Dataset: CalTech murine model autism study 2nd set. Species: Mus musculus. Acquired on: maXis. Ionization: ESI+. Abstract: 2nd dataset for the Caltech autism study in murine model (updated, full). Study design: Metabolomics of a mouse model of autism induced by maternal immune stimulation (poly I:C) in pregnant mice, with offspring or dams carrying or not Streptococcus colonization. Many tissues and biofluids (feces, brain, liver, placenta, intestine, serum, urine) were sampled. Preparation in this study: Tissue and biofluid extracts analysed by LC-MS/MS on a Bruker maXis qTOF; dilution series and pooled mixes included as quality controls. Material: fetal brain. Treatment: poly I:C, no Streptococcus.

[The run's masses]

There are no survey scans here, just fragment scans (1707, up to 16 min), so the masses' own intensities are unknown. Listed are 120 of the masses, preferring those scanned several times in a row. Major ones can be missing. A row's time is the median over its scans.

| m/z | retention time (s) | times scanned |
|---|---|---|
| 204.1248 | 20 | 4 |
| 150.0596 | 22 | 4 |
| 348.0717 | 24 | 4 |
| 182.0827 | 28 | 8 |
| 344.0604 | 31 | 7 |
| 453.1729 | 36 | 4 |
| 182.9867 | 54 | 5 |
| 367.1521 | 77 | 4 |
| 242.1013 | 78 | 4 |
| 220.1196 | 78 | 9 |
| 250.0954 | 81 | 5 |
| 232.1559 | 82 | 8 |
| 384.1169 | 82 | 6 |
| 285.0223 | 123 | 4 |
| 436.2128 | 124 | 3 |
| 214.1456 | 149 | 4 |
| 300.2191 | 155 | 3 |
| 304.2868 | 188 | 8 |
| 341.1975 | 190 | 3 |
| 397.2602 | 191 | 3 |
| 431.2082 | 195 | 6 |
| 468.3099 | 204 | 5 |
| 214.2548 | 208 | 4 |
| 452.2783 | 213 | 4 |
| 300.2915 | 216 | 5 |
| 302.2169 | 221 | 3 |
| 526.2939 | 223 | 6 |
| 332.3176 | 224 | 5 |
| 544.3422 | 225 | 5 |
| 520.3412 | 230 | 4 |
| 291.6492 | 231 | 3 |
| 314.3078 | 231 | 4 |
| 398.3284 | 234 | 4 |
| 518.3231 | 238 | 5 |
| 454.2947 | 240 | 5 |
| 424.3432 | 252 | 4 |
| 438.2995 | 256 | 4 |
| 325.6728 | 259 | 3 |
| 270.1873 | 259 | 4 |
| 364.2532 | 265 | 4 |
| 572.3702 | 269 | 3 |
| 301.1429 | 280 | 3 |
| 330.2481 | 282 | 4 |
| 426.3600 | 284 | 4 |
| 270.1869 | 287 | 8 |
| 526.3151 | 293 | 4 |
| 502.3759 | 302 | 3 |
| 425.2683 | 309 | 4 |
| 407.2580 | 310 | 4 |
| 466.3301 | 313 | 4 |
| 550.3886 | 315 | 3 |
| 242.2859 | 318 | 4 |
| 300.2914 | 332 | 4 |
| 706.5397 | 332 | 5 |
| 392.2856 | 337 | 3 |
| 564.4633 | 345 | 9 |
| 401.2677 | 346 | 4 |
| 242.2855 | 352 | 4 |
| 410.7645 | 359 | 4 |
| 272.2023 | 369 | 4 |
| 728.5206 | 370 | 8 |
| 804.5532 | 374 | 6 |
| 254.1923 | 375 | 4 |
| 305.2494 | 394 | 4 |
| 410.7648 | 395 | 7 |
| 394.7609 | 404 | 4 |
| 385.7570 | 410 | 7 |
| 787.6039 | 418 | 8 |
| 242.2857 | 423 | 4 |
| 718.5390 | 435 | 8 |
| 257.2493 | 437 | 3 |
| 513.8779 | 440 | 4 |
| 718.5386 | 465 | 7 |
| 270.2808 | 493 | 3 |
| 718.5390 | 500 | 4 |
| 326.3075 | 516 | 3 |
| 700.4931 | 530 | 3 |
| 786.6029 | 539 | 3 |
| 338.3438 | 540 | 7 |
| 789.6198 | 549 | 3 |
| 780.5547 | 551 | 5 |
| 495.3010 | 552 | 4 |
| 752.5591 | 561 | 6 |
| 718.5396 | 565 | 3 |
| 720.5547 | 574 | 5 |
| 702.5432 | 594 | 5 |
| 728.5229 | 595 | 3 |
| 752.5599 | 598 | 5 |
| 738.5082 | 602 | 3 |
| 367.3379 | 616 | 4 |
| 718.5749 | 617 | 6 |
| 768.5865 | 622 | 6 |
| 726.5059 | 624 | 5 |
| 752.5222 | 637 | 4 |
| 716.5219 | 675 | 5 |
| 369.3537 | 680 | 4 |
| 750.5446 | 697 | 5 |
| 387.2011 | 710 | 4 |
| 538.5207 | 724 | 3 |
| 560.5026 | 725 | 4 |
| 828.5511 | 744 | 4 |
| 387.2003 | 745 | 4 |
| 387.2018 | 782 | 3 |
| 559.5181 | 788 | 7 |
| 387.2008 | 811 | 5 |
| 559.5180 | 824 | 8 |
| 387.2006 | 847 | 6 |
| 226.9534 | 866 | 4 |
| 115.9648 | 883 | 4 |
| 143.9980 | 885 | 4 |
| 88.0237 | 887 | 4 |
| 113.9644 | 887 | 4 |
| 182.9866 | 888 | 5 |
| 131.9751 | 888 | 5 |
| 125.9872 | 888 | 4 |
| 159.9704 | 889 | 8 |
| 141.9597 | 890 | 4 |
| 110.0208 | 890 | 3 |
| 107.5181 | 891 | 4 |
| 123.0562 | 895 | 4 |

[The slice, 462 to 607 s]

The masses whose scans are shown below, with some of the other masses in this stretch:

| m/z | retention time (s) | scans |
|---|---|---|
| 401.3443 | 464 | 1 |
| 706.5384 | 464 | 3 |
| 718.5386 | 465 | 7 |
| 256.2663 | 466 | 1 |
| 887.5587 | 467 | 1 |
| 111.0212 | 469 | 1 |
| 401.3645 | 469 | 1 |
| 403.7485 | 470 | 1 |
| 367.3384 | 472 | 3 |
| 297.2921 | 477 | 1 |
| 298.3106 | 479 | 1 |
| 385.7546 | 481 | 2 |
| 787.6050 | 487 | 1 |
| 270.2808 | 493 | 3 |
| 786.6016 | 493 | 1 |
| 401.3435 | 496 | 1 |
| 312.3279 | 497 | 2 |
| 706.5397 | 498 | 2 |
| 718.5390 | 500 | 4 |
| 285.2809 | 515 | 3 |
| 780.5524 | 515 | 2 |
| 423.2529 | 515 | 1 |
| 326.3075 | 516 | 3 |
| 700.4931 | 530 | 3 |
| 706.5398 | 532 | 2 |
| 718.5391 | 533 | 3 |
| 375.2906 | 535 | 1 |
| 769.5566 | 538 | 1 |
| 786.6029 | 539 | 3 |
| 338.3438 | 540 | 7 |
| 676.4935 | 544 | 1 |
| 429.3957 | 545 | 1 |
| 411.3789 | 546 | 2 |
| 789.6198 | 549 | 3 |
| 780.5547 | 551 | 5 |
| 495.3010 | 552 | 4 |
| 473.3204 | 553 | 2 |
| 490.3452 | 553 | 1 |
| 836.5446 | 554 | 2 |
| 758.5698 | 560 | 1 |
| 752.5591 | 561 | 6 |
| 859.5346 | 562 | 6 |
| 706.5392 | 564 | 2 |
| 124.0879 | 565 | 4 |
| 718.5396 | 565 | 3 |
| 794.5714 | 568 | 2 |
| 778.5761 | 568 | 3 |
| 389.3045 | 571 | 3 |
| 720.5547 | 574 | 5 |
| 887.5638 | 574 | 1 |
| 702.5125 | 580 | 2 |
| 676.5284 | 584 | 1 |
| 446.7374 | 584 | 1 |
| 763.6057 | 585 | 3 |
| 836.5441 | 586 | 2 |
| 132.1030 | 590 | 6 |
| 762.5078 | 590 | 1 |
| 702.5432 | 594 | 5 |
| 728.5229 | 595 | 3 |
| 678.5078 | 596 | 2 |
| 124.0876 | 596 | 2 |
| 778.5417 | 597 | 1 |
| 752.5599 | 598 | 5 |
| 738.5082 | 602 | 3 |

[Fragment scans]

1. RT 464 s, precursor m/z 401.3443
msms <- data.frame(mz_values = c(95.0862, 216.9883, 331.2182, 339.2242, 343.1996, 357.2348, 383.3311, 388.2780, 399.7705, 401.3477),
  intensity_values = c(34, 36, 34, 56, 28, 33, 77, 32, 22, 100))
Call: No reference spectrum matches. Formula: undetermined. By mass alone: 95.0862 C7H11+.

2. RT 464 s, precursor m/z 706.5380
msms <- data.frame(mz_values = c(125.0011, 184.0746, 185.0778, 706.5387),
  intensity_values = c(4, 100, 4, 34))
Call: Ion C38H77NO8P+, likely [M+H]+ of C38H76NO8P; structure open. Class: Glycerophospholipids.
Peak assignments:
706.5387 precursor
184.0746 C5H15NO4P+

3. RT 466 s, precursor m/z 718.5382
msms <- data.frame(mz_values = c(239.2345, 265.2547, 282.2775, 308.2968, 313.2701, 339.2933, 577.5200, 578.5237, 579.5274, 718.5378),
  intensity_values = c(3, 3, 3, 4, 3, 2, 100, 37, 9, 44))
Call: phosphatidylethanolamine; PE 34:1; C39H76NO8P; [M+H]+.
Peak assignments:
718.5378 precursor
577.5200 C37H69O4+

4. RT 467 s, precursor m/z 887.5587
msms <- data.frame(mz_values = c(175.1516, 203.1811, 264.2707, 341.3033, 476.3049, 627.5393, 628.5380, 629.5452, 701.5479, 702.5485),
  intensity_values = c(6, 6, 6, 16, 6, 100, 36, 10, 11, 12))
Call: Tentatively the lipid PI 38:4 (C47H83O13P, [M+H]+). A better scan would help confirm this.
Peak assignments:
701.5479 C40H78O7P+
627.5393 C41H71O4+
203.1811 C15H23+

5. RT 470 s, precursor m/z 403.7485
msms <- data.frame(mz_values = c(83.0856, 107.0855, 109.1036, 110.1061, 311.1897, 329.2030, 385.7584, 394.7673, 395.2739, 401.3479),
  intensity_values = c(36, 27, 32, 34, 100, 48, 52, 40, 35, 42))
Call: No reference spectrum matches. Formula: undetermined. By mass alone: 83.0856 C6H11+.

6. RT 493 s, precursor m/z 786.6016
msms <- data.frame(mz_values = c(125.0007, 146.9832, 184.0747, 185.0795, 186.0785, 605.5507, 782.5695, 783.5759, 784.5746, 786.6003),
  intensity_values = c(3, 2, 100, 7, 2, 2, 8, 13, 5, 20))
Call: The ion is C44H85NO8P+. Class: Glycerophospholipids.
Peak assignments:
786.6003 precursor
184.0747 C5H15NO4P+

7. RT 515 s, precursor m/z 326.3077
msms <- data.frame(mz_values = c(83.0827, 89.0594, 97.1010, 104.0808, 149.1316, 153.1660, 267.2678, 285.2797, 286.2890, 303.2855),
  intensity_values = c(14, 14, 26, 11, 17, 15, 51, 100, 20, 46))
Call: Ion formula probably C20H40NO2+.
Chance of each structure:
Sclareol, C=CC(C)(O)CCC1C(C)(O)CCC2C(C)(C)CCCC21C as [M+NH4]+: 0.26
methyl N-[(Z)-octadec-9-enyl]carbamate, CCCCCCCCC=CCCCCCCCCNC(=O)OC as [M+H]+: 0.03
none of these: 0.71
Peak assignments:
285.2797 C18H37O2+
267.2678 C18H35O+
153.1660 C11H21+
97.1010 C7H13+

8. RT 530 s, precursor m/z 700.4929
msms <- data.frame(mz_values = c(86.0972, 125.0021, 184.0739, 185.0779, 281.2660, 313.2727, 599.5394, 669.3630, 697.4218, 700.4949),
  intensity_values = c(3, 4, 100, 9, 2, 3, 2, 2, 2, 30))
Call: Level 3: PC 30:3 | C38H70NO8P | [M+H]+.
Peak assignments:
700.4949 precursor
184.0739 C5H15NO4P+

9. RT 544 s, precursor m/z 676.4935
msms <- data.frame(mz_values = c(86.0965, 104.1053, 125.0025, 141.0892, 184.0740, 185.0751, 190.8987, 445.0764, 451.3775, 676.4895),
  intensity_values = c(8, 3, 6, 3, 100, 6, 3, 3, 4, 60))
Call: [M+H]+ of PC 28:1, C36H70NO8P (rule-based lipid annotation). Only the total of carbons and double bonds is known.
Peak assignments:
676.4895 precursor
184.0740 C5H15NO4P+
86.0965 C5H12N+

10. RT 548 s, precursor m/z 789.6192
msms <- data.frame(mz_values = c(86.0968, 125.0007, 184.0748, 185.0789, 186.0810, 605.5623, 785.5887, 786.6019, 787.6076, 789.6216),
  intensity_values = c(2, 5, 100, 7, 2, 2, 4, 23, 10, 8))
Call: Tentatively the lipid PC 36:1 (C44H86NO8P, [M+H]+). The selected precursor is its M+1 isotope peak.

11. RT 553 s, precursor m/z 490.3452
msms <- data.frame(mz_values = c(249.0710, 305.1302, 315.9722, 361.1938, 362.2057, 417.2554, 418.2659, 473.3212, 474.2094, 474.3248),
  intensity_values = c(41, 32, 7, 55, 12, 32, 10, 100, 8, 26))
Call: Ion formula probably C31H44N3O2+.
Peak assignments:
473.3212 C31H41N2O2+
417.2554 C27H33N2O2+
361.1938 C23H25N2O2+
305.1302 C19H17N2O2+

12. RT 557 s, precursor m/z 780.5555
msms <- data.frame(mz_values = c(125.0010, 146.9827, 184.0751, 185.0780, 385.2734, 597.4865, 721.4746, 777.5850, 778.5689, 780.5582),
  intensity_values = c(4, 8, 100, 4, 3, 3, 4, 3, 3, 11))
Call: Ion formula probably C42H80NNaO8P+. Class: Glycerophospholipids.
Peak assignments:
780.5582 precursor
146.9827 C2H5NaO4P+

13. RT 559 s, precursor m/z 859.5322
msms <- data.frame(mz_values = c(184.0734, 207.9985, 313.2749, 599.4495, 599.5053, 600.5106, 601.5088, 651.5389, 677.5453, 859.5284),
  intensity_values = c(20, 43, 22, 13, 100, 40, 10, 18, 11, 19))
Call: Ion C45H80O13P+, likely [M+H]+ of C45H79O13P; structure open. Class: Glycerophospholipids.
Peak assignments:
859.5284 precursor
677.5453 C41H73O7+
601.5088 C35H69O7+
599.5053 C39H67O4+
599.4495 C34H64O6P+
313.2749 C19H37O3+

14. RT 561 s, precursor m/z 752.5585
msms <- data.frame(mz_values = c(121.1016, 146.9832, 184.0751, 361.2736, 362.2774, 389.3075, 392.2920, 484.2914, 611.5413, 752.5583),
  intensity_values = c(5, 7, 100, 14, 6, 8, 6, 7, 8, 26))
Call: The ion is C43H79NO7P+. Class: Glycerophospholipids. A better scan would help confirm this.
Peak assignments:
752.5583 precursor
611.5413 C41H71O3+
392.2920 C20H43NO4P+
389.3075 C25H41O3+
361.2736 C23H37O3+
184.0751 C5H15NO4P+
121.1016 C9H13+

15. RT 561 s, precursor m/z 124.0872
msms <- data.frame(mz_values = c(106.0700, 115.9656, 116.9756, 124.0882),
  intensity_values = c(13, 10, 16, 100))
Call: Ion C6H10N3+, likely [M+H]+ of C6H9N3; structure open.

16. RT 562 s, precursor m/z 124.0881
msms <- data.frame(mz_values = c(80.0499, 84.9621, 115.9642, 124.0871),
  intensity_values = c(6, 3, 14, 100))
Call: Ion C6H10N3+, likely [M+H]+ of C6H9N3; structure open.

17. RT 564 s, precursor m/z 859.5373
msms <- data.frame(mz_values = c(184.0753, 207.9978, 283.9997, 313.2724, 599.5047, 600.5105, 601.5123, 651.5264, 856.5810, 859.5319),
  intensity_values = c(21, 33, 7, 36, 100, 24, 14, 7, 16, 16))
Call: Ion C45H80O13P+, likely [M+H]+ of C45H79O13P; structure open. Class: Glycerophospholipids.
Peak assignments:
859.5319 precursor
599.5047 C39H67O4+

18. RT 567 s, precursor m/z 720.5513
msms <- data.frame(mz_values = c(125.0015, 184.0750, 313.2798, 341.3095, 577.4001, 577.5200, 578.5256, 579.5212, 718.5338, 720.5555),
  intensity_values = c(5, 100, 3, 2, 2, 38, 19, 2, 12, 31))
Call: Lipid: PC 31:0 (C39H78NO8P, [M+H]+).
Peak assignments:
720.5555 precursor
577.5200 C37H69O4+
184.0750 C5H15NO4P+
125.0015 C2H6O4P+

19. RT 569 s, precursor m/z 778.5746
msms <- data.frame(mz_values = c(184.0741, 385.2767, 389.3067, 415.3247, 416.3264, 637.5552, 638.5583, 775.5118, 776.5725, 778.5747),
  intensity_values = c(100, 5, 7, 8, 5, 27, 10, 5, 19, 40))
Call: The ion is C45H81NO7P+. Class: Glycerophospholipids.
Peak assignments:
778.5747 precursor
415.3247 C27H43O3+
389.3067 C25H41O3+
184.0741 C5H15NO4P+

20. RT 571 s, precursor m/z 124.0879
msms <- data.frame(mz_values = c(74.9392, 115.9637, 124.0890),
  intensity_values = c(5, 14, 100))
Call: Ion formula probably C6H10N3+. A better scan would help confirm this.

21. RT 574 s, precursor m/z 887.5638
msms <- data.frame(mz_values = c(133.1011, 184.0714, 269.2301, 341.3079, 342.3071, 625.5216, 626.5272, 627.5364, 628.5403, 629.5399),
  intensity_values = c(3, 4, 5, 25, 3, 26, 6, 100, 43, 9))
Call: Tentatively the lipid PI 38:4 (C47H83O13P, [M+H]+).
Peak assignments:
627.5364 C41H71O4+
341.3079 C21H41O3+
269.2301 C20H29+

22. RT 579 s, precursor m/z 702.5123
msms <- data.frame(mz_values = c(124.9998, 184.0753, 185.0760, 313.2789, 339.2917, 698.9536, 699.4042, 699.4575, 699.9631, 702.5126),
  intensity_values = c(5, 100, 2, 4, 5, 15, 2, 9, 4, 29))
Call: [M+H]+ of PC 30:2, C38H72NO8P (rule-based lipid annotation).
Peak assignments:
702.5126 precursor
339.2917 C21H39O3+
124.9998 C2H6O4P+

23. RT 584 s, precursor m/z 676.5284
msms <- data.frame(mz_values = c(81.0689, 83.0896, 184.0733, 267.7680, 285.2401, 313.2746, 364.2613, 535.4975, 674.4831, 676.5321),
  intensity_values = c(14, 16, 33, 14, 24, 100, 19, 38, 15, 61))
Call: Probably PE O-32:1, C37H74NO7P, as [M+H]+.
Peak assignments:
676.5321 precursor
364.2613 C18H39NO4P+
313.2746 C19H37O3+
184.0733 C5H15NO4P+
81.0689 C6H9+

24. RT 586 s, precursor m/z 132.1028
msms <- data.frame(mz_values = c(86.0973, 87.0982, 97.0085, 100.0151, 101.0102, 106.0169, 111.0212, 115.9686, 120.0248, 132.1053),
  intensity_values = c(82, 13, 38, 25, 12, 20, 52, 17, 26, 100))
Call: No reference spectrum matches. Formula: undetermined. Mass differences fit CH2O2 to 86.0973. By mass alone: 86.0973 C5H12N+. Possible markers: 86.0973 (leucine or isoleucine immonium).

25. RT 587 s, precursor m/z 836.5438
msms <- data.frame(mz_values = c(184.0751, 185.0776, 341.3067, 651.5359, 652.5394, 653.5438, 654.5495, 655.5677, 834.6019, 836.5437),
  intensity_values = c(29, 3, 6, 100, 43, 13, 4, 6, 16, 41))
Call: Level 3: PS 40:6 | C46H78NO10P | [M+H]+.
Peak assignments:
836.5437 precursor
341.3067 C21H41O3+

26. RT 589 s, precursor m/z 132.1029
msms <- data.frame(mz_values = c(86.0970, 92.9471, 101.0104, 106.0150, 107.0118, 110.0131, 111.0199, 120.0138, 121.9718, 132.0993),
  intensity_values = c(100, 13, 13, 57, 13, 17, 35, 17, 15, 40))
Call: Ion C6H14NO2+, likely [M+H]+ of C6H13NO2; structure open. Much of the strong signal is not assigned to this ion.

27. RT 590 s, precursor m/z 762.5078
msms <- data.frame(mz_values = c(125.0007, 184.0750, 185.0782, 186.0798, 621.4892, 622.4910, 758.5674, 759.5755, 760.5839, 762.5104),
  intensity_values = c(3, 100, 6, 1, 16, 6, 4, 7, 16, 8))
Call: The ion is C43H73NO8P+. Class: Glycerophospholipids.
Peak assignments:
762.5104 precursor
184.0750 C5H15NO4P+

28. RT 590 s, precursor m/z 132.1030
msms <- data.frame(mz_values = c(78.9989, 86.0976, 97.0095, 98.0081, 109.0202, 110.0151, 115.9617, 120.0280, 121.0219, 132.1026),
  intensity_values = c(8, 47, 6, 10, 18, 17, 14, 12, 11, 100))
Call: The ion is C6H14NO2+. A better scan would help confirm this.

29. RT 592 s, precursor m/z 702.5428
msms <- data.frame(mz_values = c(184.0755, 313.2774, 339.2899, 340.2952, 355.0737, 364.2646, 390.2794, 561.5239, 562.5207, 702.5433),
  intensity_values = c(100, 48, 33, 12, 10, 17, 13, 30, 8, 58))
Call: The ion is C39H77NO7P+. Class: Glycerophospholipids.
Peak assignments:
702.5433 precursor
562.5207 C36H68NO3+
561.5239 C37H69O3+
390.2794 C20H41NO4P+
339.2899 C21H39O3+
313.2774 C19H37O3+

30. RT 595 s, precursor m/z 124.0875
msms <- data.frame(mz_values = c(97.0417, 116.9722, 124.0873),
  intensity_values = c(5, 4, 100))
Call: Ion formula probably C6H10N3+. A better scan would help confirm this.

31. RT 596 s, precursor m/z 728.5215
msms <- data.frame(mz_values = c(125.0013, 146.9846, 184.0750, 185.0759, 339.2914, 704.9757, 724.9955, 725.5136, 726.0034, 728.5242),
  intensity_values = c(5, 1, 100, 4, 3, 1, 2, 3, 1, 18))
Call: phosphatidylcholine; PC 32:3; C40H74NO8P; [M+H]+.
Peak assignments:
728.5242 precursor
184.0750 C5H15NO4P+
125.0013 C2H6O4P+

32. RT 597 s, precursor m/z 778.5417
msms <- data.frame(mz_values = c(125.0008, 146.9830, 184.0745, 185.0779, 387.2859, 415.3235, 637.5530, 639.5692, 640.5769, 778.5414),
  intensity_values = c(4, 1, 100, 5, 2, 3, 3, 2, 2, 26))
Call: Fragments are those of a phosphatidylcholine. Mass fits PC 36:6, C44H76NO8P, as [M+H]+.
Peak assignments:
778.5414 precursor
184.0745 C5H15NO4P+

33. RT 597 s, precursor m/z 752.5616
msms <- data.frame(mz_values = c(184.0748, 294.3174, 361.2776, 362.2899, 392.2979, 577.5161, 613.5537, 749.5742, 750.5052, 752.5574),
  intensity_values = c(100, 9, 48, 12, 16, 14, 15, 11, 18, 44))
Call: Ion formula probably C43H79NO7P+. Class: Glycerophospholipids.
Peak assignments:
752.5574 precursor
361.2776 C23H37O3+
294.3174 C20H40N+
184.0748 C5H15NO4P+

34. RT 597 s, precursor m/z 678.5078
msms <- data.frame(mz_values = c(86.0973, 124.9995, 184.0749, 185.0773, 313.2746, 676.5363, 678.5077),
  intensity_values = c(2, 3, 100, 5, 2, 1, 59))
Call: Level 3: PC 28:0 | C36H72NO8P | [M+H]+.
Peak assignments:
678.5077 precursor
184.0749 C5H15NO4P+

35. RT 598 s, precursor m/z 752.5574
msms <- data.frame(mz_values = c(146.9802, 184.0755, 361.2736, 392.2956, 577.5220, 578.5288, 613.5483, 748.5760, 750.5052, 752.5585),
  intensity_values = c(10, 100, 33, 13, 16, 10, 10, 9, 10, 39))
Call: Ion formula probably C43H79NO7P+.
Peak assignments:
752.5585 precursor
577.5220 C37H69O4+
361.2736 C23H37O3+

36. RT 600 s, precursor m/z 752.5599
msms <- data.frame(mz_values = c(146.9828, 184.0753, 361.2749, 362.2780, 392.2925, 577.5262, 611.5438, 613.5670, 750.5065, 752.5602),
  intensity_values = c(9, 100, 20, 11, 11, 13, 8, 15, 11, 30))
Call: Ion formula probably C43H79NO7P+. Class: Glycerophospholipids. A better scan would help confirm this.
Peak assignments:
752.5602 precursor
611.5438 C41H71O3+
577.5262 C37H69O4+
392.2925 C20H43NO4P+
361.2749 C23H37O3+

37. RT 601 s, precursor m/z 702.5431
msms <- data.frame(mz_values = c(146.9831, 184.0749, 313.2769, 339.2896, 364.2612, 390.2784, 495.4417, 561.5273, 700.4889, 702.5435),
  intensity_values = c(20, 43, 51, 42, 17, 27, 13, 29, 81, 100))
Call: The ion is C39H77NO7P+. Class: Glycerophospholipids.
Peak assignments:
702.5435 precursor
561.5273 C37H69O3+
495.4417 C31H59O4+
390.2784 C20H41NO4P+
364.2612 C18H39NO4P+
339.2896 C21H39O3+
313.2769 C19H37O3+
184.0749 C5H15NO4P+

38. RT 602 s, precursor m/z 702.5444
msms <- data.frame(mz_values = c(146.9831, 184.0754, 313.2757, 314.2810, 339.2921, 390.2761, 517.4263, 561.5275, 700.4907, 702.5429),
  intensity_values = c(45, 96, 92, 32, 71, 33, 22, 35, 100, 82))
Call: The ion is C39H77NO7P+. Class: Glycerophospholipids.
Peak assignments:
702.5429 precursor
561.5275 C37H69O3+
390.2761 C20H41NO4P+
339.2921 C21H39O3+
313.2757 C19H37O3+

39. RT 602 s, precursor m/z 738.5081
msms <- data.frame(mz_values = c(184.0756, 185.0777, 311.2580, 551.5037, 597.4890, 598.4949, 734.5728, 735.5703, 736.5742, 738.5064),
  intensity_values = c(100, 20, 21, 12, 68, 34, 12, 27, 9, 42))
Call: The ion is C41H73NO8P+. Class: Glycerophospholipids.
Peak assignments:
738.5064 precursor
551.5037 C35H67O4+
311.2580 C19H35O3+

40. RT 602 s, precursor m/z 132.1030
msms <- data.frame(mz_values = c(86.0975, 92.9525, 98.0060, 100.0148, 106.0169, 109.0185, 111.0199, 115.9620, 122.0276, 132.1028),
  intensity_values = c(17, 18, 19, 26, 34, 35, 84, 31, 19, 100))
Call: Ion formula probably C6H14NO2+. Much of the strong signal is not assigned to this ion.

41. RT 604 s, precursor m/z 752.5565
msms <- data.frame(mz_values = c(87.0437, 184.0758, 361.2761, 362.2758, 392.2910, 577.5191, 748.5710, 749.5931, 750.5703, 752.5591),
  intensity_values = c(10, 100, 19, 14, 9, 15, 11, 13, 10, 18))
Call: Ion formula probably C43H79NO7P+. Class: Glycerophospholipids.
Peak assignments:
752.5591 precursor
361.2761 C23H37O3+
87.0437 C4H7O2+

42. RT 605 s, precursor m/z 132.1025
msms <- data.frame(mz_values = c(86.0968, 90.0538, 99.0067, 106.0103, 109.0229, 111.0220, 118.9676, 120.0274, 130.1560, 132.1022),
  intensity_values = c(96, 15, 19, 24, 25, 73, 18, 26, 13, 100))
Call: Ion C6H14NO2+, likely [M+H]+ of C6H13NO2; structure open. Much of the strong signal is not assigned to this ion.

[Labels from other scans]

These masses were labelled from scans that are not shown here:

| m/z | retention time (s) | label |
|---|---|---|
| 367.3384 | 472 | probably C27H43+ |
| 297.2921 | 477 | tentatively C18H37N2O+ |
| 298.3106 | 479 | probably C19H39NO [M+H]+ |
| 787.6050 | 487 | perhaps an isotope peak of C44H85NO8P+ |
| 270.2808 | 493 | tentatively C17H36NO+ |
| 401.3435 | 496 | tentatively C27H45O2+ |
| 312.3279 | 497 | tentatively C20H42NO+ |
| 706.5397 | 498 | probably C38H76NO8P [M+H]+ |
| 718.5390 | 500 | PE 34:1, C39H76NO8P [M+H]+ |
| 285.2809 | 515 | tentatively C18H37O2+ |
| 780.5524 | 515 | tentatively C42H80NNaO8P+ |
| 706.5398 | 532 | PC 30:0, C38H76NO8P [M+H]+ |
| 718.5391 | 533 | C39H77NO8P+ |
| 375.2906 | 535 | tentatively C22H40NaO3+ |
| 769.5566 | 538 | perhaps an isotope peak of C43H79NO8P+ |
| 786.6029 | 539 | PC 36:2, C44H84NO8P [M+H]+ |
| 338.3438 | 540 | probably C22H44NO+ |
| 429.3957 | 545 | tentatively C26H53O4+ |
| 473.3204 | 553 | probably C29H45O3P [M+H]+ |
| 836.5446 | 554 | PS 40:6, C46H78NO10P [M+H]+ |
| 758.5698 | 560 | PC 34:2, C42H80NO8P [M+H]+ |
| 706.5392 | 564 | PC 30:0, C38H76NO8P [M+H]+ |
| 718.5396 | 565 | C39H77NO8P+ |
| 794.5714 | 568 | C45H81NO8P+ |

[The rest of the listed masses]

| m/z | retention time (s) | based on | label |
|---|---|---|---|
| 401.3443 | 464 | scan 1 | unlabelled |
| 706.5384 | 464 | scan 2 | probably C38H76NO8P [M+H]+ |
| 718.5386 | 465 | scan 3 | PE 34:1, C39H76NO8P [M+H]+ |
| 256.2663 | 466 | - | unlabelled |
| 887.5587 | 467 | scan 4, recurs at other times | tentatively PI 38:4, C47H83O13P [M+H]+ (perhaps background, or a peak's tail) |
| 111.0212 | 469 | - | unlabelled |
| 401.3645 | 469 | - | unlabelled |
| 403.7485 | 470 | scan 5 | unlabelled |
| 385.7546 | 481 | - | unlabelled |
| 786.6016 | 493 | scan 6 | C44H85NO8P+ |
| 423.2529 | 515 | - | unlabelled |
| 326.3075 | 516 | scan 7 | tentatively C20H40NO2+ |
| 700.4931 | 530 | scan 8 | PC 30:3, C38H70NO8P [M+H]+ |
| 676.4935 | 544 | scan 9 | PC 28:1, C36H70NO8P [M+H]+ |
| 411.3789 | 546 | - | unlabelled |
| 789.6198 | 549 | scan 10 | perhaps an isotope peak of C44H87NO8P+ |
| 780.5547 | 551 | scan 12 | tentatively C42H80NNaO8P+ |
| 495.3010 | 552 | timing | probably [M+Na]+ of the molecule that gives 473.3204 (C29H45O3P) |
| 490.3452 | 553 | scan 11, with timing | tentatively C31H44N3O2+, though it may just be [M+NH4]+ of the molecule that gives 473.3204 (C29H45O3P) |
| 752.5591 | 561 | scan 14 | probably C43H79NO7P+ |
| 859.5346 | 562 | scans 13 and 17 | probably C45H79O13P [M+H]+ |
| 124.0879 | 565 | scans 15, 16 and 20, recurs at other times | probably C6H9N3 [M+H]+ (perhaps background, or a peak's tail) |
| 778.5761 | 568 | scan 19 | C45H81NO7P+ |
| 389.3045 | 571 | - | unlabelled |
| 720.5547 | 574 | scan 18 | PC 31:0, C39H78NO8P [M+H]+ |
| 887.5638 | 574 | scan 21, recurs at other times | tentatively PI 38:4, C47H83O13P [M+H]+ (perhaps background, or a peak's tail) |
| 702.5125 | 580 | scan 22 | PC 30:2, C38H72NO8P [M+H]+ |
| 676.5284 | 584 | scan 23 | likely PE O-32:1, C37H74NO7P [M+H]+ |
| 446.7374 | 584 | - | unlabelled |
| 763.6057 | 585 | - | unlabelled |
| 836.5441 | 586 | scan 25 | PS 40:6, C46H78NO10P [M+H]+ |
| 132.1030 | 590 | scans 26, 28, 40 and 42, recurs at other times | probably C6H13NO2 [M+H]+ (the spectrum may be mixed) (perhaps background, or a peak's tail) |
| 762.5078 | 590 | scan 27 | C43H73NO8P+ |
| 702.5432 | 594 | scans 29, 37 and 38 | C39H77NO7P+ |
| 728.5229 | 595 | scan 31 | PC 32:3, C40H74NO8P [M+H]+ |
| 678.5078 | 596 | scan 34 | PC 28:0, C36H72NO8P [M+H]+ |
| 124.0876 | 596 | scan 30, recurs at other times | tentatively C6H10N3+ (perhaps background, or a peak's tail) |
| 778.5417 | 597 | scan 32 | PC 36:6, C44H76NO8P [M+H]+ |
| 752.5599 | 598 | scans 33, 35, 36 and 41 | tentatively C43H79NO7P+ |
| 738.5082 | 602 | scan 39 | C41H73NO8P+ |

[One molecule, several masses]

- At 553 s, 2 masses probably come from one molecule, C29H45O3P: 473.3204 [M+H]+ and 495.3010 [M+Na]+.